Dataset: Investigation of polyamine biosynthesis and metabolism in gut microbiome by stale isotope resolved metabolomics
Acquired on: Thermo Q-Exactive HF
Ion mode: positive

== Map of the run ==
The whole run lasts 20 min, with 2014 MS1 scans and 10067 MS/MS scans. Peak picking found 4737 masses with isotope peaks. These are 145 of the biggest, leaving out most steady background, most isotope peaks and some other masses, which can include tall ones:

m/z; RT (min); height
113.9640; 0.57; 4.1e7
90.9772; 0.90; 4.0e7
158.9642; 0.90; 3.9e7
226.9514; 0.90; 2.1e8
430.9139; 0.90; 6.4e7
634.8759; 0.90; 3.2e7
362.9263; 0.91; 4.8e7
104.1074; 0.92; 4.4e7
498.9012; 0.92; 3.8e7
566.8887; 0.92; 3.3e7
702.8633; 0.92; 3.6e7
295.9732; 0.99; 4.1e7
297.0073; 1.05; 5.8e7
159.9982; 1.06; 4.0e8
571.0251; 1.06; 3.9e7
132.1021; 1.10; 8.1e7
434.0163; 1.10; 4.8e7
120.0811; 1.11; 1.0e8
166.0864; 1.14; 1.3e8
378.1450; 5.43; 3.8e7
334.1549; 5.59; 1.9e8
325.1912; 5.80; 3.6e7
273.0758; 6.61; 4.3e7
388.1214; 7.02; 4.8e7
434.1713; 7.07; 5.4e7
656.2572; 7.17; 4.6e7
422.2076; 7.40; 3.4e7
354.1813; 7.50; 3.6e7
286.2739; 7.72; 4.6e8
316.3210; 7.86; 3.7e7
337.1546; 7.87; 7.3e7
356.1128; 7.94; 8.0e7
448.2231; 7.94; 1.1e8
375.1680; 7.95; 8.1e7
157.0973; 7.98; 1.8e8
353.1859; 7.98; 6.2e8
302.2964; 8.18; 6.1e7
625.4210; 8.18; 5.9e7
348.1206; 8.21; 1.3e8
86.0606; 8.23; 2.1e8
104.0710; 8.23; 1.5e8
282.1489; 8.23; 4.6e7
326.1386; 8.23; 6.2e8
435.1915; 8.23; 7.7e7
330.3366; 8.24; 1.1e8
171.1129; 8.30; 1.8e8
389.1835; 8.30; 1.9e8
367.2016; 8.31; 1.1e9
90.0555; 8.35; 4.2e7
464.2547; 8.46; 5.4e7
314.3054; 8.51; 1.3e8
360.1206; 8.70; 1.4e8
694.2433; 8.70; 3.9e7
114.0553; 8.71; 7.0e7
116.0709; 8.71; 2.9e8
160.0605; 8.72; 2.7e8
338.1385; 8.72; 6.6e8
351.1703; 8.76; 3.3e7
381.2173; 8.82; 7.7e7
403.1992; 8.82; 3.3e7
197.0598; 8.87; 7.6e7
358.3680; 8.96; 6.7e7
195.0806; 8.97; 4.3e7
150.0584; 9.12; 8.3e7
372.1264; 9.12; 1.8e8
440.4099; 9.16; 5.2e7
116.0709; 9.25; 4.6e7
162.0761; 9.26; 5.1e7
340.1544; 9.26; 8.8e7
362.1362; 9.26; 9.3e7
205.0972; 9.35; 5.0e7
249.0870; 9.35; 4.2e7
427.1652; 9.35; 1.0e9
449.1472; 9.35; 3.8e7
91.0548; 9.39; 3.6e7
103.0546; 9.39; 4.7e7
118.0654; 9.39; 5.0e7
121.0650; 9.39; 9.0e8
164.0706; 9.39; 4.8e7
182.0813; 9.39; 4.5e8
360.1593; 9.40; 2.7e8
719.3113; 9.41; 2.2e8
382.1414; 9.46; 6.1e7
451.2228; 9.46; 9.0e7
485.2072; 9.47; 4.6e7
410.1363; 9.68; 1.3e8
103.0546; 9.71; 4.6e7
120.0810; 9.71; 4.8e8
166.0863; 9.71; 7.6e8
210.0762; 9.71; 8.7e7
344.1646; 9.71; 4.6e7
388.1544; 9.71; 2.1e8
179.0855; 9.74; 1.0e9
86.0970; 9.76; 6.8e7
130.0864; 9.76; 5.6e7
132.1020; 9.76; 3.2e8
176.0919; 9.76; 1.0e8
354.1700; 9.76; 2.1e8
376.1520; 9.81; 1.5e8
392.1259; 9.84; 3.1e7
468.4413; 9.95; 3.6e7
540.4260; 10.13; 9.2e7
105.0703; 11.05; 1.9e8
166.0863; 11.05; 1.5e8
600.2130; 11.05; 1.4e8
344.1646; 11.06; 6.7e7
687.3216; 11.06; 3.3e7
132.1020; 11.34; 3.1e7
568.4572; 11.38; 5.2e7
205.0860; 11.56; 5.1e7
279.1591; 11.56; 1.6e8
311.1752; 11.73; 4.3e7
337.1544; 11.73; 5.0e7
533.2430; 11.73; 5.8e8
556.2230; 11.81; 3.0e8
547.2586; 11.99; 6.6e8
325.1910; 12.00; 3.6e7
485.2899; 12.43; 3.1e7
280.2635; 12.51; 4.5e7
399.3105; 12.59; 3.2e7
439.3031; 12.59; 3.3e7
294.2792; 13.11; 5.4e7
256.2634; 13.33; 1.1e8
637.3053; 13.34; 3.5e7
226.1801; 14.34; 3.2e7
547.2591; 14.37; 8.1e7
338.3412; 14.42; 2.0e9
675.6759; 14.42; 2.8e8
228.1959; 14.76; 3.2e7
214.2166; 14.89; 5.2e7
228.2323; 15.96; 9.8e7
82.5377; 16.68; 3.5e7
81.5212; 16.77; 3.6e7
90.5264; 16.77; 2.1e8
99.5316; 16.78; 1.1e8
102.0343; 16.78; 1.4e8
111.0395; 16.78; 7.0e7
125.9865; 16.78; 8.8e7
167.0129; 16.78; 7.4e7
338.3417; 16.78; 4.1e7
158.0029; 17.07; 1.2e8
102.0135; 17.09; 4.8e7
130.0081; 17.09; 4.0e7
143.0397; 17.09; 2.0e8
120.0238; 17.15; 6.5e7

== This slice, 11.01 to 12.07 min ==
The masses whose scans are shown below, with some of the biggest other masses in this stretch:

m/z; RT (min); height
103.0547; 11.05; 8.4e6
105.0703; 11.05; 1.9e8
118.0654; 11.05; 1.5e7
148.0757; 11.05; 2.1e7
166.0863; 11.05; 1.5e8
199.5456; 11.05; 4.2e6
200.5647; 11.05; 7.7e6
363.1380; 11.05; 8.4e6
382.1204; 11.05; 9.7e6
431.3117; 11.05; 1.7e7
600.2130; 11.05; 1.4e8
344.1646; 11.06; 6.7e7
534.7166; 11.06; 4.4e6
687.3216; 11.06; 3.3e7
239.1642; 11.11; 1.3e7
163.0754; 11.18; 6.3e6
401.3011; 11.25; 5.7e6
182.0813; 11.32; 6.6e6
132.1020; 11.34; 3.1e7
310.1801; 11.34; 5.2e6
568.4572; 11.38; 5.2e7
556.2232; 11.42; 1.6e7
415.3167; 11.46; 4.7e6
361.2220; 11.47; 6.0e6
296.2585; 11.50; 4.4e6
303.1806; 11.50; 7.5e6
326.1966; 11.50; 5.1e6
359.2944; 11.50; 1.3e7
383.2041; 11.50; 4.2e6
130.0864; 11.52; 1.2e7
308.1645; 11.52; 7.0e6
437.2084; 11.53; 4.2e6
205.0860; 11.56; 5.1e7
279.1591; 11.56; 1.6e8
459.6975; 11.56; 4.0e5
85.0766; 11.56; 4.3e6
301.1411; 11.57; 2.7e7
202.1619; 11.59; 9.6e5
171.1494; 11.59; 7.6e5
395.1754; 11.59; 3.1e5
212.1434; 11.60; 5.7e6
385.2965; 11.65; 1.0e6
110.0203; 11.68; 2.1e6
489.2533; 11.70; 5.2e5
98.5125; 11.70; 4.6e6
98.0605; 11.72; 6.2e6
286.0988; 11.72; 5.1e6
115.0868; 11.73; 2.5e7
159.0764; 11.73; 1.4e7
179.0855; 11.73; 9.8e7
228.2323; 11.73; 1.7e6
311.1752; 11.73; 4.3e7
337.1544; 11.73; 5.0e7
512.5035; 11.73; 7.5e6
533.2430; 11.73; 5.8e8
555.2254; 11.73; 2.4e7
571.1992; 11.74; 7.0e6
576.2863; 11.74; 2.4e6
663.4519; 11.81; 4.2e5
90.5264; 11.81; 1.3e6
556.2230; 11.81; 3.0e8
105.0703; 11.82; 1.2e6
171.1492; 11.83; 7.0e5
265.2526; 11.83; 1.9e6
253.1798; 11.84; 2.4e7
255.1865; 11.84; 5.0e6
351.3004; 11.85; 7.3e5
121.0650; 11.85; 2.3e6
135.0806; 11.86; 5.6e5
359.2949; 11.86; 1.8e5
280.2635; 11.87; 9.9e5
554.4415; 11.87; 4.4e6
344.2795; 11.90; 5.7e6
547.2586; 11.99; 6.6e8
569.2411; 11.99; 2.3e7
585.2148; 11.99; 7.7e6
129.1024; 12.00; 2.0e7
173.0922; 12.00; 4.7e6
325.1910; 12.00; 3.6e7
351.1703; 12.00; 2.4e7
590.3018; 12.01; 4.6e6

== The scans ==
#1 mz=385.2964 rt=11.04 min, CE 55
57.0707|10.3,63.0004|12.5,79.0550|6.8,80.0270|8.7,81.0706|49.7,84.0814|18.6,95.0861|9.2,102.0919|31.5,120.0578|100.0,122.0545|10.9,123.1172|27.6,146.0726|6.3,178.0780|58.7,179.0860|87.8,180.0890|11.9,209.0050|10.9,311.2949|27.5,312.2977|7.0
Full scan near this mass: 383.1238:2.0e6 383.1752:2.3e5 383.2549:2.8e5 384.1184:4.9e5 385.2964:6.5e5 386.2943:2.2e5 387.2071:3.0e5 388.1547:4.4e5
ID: By mass alone: 123.1172 C9H15+, 102.0919 C5H12NO+, 95.0861 C7H11+, 84.0814 C5H10N+, 81.0706 C6H9+. Commonly read as 84.0814 (lysine or pipecolate immonium), though other structures fit. Tentative formulas, best first: C23H37N4O+, score 0.27.

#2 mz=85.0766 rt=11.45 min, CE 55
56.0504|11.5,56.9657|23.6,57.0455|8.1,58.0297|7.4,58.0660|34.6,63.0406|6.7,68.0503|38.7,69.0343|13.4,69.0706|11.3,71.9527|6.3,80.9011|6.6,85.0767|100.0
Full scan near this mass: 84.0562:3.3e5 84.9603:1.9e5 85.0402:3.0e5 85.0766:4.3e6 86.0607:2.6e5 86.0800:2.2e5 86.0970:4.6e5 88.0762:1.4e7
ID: Neutral losses: NH3 to 68.0503, HCN to 58.0660, C2H4 to 57.0455. C4H9N2+; most likely C4H8N2 as [M+H]+. No structure assigned. (p = 0.80).
Structure candidates for C4H8N2 [M+H]+, most likely first: Dimethylaminoacetonitrile, CN(C)CC#N (23%); 2-methyl-4,5-dihydro-1H-imidazole, CC1=NCCN1 (6%); other (71%)

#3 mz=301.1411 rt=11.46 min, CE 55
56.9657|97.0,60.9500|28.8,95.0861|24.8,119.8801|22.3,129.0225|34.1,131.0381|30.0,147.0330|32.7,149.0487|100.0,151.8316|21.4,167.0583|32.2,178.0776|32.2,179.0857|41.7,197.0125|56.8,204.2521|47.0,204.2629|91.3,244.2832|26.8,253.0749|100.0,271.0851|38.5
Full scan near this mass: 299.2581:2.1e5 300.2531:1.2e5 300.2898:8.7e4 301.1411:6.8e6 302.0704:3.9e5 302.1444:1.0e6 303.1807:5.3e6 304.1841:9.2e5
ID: Ion formula C16H22NaO4+; adduct and structure open. Another ion of the same compound would help confirm this. Much of the strong signal is not assigned to this ion.

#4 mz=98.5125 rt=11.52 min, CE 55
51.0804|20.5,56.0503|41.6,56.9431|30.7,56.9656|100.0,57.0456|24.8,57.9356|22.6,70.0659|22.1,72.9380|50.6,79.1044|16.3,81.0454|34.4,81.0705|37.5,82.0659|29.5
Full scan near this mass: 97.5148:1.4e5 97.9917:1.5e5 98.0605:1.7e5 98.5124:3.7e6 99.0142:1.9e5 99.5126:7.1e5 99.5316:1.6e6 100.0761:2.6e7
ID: No confident match or formula.

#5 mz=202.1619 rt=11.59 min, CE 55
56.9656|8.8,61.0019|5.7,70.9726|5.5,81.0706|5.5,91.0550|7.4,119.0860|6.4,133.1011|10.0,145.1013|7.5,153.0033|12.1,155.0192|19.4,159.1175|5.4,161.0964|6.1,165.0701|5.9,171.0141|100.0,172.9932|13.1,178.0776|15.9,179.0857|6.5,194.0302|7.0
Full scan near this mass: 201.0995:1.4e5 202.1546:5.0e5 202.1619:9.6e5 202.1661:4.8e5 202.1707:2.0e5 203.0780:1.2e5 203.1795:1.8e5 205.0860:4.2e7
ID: No annotation. The spectrum may be mixed.

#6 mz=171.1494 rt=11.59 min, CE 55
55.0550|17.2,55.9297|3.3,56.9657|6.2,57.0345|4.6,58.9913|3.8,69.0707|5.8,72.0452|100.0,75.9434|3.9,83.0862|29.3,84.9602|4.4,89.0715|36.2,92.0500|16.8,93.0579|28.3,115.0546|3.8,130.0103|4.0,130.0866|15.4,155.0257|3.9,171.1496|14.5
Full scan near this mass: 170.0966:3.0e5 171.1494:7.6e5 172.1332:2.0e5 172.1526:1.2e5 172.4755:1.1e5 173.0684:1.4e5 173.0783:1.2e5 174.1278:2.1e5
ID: C9H19N2O+; most likely C9H18N2O as [M+H]+. No structure assigned. (p = 0.86).
Structure candidates for C9H18N2O [M+H]+, most likely first: 3-Cyclohexyl-1,1-dimethylurea, CN(C)C(=O)NC1CCCCC1 (17%); other (83%)

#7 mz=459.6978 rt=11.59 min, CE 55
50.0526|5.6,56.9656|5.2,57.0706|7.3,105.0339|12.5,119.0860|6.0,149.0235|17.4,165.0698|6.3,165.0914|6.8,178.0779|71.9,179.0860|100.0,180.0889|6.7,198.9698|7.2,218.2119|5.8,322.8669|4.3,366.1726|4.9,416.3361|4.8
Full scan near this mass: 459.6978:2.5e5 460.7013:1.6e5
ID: By mass alone: 119.0860 C9H11+, 57.0706 C4H9+.

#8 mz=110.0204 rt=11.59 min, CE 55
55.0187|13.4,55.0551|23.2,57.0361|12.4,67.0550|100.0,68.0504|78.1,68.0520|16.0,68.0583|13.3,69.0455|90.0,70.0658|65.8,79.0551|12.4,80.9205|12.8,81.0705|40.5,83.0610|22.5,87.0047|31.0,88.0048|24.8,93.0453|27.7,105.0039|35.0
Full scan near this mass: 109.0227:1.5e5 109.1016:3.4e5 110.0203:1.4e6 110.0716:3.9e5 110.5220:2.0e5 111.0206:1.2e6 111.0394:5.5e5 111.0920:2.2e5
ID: Unassigned.

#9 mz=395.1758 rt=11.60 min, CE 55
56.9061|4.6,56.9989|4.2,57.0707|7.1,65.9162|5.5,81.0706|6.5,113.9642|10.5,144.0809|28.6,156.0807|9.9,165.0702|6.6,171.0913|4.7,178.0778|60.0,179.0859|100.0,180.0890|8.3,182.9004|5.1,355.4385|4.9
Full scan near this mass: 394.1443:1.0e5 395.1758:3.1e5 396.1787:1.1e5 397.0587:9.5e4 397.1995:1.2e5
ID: Best ion formula, uncertain: C26H23N2O2+. (p = 0.79).
Structure candidates for C26H22N2O2 [M+H]+, most likely first: O=C(OCC1c2ccccc2-c2ccccc21)N1CCc2c([nH]c3ccccc23)C1 (23%); O=C(OCC1c2ccccc2-c2ccccc21)N1CCc2[nH]c3ccccc3c2C1 (7%); N#Cc1cccc(C=CCCNC(=O)OCC2c3ccccc3-c3ccccc32)c1 (7%); Cc1ccc(C=CCNC(=O)OCC2c3ccccc3-c3ccccc32)cc1C#N (6%); Cc1cc(C#N)ccc1C=CCNC(=O)OCC1c2ccccc2-c2ccccc21 (6%); other (51%)

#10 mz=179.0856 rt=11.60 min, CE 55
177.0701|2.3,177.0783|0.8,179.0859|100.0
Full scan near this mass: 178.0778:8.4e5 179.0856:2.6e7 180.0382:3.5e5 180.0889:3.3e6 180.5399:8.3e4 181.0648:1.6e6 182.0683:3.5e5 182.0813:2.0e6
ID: Ion formula C14H11+; adduct and structure open. May be an in-source fragment.

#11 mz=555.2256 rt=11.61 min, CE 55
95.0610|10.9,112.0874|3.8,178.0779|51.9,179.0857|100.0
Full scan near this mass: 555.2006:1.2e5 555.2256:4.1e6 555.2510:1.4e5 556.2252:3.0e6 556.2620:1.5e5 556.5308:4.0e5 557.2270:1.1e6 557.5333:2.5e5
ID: C34H32N2NaO4+; most likely C34H32N2O4 as [M+Na]+. No structure assigned. Another ion of the same compound would help confirm this. (p = 0.87)

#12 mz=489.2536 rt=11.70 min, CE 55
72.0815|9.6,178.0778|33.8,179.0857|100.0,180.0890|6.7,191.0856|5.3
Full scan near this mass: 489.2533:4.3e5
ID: By mass alone: 72.0815 C4H10N+. Tentative formulas, best first: C25H37N4O4S+, score 0.09.

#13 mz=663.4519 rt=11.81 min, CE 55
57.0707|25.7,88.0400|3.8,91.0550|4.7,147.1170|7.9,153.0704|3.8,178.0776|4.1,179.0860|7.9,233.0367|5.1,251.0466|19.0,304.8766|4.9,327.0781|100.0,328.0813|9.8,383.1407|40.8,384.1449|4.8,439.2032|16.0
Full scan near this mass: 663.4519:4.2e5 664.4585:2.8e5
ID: C42H64O4P+; most likely C42H63O4P as [M+H]+. No structure assigned.

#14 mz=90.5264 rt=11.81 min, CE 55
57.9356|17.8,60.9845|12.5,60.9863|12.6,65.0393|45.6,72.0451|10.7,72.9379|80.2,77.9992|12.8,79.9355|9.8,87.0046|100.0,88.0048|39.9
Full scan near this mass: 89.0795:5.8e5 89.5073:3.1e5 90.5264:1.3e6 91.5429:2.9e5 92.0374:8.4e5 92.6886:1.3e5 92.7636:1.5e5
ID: Unassigned.

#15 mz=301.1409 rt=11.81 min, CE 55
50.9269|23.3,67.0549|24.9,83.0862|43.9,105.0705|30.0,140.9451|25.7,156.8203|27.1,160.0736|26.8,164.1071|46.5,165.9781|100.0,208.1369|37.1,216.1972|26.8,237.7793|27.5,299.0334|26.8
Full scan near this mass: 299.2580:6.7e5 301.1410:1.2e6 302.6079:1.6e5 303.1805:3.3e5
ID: Ion formula C16H22NaO4+; adduct and structure open. Another ion of the same compound would help confirm this. Much of the strong signal is not assigned to this ion.

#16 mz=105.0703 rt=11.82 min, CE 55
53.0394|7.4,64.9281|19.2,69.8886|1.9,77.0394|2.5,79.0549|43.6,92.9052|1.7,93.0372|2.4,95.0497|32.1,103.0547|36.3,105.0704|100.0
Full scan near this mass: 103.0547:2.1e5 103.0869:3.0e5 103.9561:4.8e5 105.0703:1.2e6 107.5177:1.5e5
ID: Ion formula C8H9+; adduct and structure open.

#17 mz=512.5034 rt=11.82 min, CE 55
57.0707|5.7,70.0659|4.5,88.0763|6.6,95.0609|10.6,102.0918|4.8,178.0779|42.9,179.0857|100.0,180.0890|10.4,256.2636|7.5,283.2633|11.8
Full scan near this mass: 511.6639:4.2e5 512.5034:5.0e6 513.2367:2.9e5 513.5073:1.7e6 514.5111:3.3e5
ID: C32H66NO3+; most likely C32H62O3 as [M+NH4]+. No structure assigned.

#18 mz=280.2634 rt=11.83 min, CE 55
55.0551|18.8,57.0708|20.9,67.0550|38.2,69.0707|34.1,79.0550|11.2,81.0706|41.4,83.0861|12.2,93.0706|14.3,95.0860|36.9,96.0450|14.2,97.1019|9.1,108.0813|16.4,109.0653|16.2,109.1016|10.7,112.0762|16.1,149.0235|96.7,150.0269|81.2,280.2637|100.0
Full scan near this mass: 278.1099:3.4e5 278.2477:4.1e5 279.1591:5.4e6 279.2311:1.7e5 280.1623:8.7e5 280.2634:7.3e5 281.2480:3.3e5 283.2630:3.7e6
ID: Best ion formula, uncertain: C18H34NO+. (p = 0.86) The spectrum may be mixed.

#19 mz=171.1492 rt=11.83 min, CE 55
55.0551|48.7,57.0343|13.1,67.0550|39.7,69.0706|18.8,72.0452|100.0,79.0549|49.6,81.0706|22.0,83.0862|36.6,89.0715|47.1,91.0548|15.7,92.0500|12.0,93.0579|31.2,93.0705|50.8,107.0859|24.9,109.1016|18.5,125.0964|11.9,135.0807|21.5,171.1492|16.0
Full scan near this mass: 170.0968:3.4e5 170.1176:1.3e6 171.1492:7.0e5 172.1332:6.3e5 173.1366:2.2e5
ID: C9H19N2O+; most likely C9H18N2O as [M+H]+. No structure assigned. (p = 0.77).
Structure candidates for C9H18N2O [M+H]+, most likely first: 3-Cyclohexyl-1,1-dimethylurea, CN(C)C(=O)NC1CCCCC1 (21%); other (79%)

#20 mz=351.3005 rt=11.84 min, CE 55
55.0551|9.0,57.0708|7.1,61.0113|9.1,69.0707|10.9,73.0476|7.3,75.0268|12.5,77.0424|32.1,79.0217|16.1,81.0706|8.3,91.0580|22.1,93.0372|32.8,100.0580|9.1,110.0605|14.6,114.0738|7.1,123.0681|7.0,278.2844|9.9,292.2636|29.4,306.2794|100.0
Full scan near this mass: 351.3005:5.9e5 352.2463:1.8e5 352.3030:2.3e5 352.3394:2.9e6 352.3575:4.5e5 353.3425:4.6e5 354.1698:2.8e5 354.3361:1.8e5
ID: Neutral losses: CH3NO to 306.2794. Best ion formula, uncertain: C21H39N2O2+.

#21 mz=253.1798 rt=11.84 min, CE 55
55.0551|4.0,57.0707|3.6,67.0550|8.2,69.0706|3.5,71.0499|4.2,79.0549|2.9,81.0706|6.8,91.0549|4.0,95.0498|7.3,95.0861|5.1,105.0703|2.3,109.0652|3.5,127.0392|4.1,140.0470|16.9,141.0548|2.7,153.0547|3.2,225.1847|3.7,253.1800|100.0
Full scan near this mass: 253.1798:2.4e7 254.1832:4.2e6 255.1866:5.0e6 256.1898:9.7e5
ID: Neutral losses: CO to 225.1847. Tentatively 4-methoxy-6-nonylpyran-2-one, CCCCCCCCCc1cc(OC)cc(=O)o1 or a related isomer (C15H24O3, [M+H]+). (p = 0.51).
Structure candidates for C15H24O3 [M+H]+, most likely first: 4-methoxy-6-nonylpyran-2-one, CCCCCCCCCc1cc(OC)cc(=O)o1 (32%); 6-decan-2-yl-4-hydroxypyran-2-one, CCCCCCCCC(C)c1cc(O)cc(=O)o1 (5%); other (63%)

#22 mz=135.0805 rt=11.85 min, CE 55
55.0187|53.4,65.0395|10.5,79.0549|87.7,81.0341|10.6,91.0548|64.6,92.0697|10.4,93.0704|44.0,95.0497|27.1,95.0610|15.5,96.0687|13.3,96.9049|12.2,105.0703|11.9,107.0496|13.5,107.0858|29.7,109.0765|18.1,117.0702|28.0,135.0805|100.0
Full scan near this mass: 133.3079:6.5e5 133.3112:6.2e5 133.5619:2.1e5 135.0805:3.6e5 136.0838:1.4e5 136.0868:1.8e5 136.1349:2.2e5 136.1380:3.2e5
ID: Neutral losses: H2O to 117.0702, CO to 107.0858, C2H4 to 107.0496, C2H2O to 93.0704. By mass alone: 117.0702 C9H9+, 107.0858 C8H11+, 93.0704 C7H9+, 91.0548 C7H7+, 79.0549 C6H7+. Commonly read as 91.0548 (benzyl or tropylium), though other structures fit.

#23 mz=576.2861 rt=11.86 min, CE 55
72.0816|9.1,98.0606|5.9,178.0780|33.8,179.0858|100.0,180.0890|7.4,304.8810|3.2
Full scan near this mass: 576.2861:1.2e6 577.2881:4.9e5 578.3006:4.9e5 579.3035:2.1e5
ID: By mass alone: 98.0606 C5H8NO+, 72.0816 C4H10N+.

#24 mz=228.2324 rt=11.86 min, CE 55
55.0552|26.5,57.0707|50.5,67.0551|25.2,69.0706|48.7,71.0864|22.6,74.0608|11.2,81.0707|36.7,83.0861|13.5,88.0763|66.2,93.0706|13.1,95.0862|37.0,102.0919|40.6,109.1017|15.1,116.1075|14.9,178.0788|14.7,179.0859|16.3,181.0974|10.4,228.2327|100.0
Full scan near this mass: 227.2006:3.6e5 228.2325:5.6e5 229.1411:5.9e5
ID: Tentatively Tetradecanamide, CCCCCCCCCCCCCC(N)=O or a related isomer (C14H29NO, [M+H]+). (p = 0.62)

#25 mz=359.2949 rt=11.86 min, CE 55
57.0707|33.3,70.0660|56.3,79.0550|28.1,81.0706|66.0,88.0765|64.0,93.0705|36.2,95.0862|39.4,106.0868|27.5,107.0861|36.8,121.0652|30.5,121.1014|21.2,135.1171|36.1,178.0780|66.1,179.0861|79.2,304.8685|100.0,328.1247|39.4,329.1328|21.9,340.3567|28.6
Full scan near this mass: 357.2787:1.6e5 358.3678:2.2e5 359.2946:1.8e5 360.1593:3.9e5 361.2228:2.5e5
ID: By mass alone: 107.0861 C8H11+, 95.0862 C7H11+, 88.0765 C4H10NO+, 81.0706 C6H9+, 70.0660 C4H8N+. Commonly read as 70.0660 (proline immonium), though other structures fit.

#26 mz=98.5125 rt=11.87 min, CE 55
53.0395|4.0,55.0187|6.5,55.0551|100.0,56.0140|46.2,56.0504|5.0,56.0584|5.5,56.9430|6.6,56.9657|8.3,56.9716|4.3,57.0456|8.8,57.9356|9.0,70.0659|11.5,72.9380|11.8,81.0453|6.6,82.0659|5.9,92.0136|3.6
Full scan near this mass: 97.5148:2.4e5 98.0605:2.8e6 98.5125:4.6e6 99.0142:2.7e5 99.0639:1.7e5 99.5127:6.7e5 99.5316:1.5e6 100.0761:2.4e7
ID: No annotation.

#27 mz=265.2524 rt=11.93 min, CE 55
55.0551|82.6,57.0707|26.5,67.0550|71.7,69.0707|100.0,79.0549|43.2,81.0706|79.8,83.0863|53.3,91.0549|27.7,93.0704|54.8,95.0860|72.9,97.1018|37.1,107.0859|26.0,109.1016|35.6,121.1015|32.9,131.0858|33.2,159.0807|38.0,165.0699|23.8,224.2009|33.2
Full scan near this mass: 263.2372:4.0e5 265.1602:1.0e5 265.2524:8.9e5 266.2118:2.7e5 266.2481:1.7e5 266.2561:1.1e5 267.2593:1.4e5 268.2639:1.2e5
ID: C18H33O+; most likely C18H34O2 as [M+H-H2O]+. No structure assigned. (p = 0.89) Likely class: Fatty Acyls.

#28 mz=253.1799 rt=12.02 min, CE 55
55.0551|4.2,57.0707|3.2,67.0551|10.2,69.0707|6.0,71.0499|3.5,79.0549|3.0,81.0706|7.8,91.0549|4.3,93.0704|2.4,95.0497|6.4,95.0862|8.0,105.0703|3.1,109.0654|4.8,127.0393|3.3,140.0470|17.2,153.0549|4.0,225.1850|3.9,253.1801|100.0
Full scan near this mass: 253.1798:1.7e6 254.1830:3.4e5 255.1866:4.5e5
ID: Ion formula C15H25O3+; adduct and structure open. (p = 1.00)

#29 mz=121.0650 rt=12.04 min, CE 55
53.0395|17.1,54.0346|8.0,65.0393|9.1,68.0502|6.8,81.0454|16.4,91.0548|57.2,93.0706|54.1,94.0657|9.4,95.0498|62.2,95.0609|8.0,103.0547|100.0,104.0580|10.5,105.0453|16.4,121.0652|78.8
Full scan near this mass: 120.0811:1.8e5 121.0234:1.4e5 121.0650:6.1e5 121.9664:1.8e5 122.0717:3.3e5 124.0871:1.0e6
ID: Ion formula C8H9O+; adduct and structure open. May be an in-source fragment. (p = 1.00)

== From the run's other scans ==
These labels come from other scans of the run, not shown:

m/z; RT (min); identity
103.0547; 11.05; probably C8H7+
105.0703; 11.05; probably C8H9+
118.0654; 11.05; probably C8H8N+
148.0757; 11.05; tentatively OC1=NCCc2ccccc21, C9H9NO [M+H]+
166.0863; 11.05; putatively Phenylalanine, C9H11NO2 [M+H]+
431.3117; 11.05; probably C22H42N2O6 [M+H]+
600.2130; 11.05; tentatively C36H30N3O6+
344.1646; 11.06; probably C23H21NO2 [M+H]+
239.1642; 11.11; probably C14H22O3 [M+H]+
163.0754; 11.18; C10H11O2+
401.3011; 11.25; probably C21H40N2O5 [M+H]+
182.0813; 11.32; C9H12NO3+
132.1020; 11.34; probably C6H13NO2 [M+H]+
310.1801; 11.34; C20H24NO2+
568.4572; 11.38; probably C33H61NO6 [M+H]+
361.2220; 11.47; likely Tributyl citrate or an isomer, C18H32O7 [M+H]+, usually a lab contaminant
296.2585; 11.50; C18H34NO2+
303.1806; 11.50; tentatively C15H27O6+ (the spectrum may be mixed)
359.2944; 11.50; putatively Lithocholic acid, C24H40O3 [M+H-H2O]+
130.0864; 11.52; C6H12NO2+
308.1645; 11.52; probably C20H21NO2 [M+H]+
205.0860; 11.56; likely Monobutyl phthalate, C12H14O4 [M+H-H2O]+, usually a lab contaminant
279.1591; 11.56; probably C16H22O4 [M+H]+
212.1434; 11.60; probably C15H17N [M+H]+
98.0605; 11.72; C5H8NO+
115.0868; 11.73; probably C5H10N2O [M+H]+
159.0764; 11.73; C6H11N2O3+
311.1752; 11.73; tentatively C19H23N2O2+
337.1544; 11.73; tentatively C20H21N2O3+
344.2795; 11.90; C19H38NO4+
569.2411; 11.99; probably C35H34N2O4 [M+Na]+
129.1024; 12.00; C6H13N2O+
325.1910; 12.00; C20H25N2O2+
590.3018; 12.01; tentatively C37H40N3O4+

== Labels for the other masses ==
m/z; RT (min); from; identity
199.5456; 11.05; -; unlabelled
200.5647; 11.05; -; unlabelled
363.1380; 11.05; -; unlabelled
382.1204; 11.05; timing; probably [M+K]+ of the molecule that gives 344.1646 (C23H21NO2)
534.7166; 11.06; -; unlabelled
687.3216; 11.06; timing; probably [2M+H]+ of the molecule that gives 344.1646 (C23H21NO2)
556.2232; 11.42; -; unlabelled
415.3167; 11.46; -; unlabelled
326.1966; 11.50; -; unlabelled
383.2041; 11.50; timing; probably [M+Na]+ of the molecule that gives 361.2220 (likely Tributyl citrate or an isomer), usually a lab contaminant
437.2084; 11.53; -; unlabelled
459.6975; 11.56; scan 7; unlabelled
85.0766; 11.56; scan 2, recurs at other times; probably C4H8N2 [M+H]+ (perhaps background, or a peak's tail)
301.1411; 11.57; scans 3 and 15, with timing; probably [M+Na]+ of the molecule that gives 279.1591 (C16H22O4)
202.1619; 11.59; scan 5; unlabelled
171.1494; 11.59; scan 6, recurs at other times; probably C9H18N2O [M+H]+ (perhaps background, or a peak's tail)
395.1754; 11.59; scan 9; tentatively C26H23N2O2+
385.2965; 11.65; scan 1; unlabelled
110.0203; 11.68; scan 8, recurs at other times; unlabelled (perhaps background, or a peak's tail)
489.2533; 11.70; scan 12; unlabelled
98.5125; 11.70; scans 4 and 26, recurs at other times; unlabelled (perhaps background, or a peak's tail)
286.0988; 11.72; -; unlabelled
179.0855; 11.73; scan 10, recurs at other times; probably C14H11+ (perhaps background, or a peak's tail)
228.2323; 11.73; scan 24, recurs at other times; tentatively Tetradecanamide or an isomer, C14H29NO [M+H]+, usually a lab contaminant (perhaps background, or a peak's tail)
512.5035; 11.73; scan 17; probably C32H62O3 [M+NH4]+
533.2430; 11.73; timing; probably [M+H]+ of the molecule that gives 555.2254 (C34H32N2O4)
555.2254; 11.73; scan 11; probably C34H32N2O4 [M+Na]+
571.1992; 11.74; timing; probably [M+K]+ of the molecule that gives 555.2254 (C34H32N2O4)
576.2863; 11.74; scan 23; unlabelled
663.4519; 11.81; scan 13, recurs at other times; probably C42H63O4P [M+H]+ (perhaps background, or a peak's tail)
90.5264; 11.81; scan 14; unlabelled
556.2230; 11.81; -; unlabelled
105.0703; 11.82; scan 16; probably C8H9+
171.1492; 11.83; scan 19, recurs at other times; probably C9H18N2O [M+H]+ (perhaps background, or a peak's tail)
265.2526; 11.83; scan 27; probably C18H34O2 [M+H-H2O]+
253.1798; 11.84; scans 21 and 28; tentatively 4-methoxy-6-nonylpyran-2-one or an isomer, C15H24O3 [M+H]+
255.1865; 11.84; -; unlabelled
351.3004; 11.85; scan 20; tentatively C21H39N2O2+
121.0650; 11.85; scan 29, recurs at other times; C8H9O+ (perhaps background, or a peak's tail)
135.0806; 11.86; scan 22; unlabelled
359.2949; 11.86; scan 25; unlabelled
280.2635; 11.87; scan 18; tentatively C18H34NO+ (the spectrum may be mixed)
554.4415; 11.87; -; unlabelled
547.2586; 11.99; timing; probably [M+H]+ of the molecule that gives 569.2411 (C35H34N2O4)
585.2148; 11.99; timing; probably [M+K]+ of the molecule that gives 569.2411 (C35H34N2O4)
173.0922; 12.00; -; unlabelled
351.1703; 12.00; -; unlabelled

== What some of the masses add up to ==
- At 11.06 min, 3 masses probably come from one molecule, C23H21NO2: 344.1646 [M+H]+, 382.1204 [M+K]+ and 687.3216 [2M+H]+.
- At 11.47 min, 2 masses probably come from one molecule, likely Tributyl citrate or an isomer (C18H32O7), usually a lab contaminant: 361.2220 [M+H]+ and 383.2041 [M+Na]+.
- At 11.56 min, 2 masses probably come from one molecule, C16H22O4: 279.1591 [M+H]+ and 301.1411 [M+Na]+.
- At 11.73 min, 3 masses probably come from one molecule, C34H32N2O4: 555.2254 [M+Na]+, 533.2430 [M+H]+ and 571.1992 [M+K]+.
- At 11.99 min, 3 masses probably come from one molecule, C35H34N2O4: 569.2411 [M+Na]+, 547.2586 [M+H]+ and 585.2148 [M+K]+.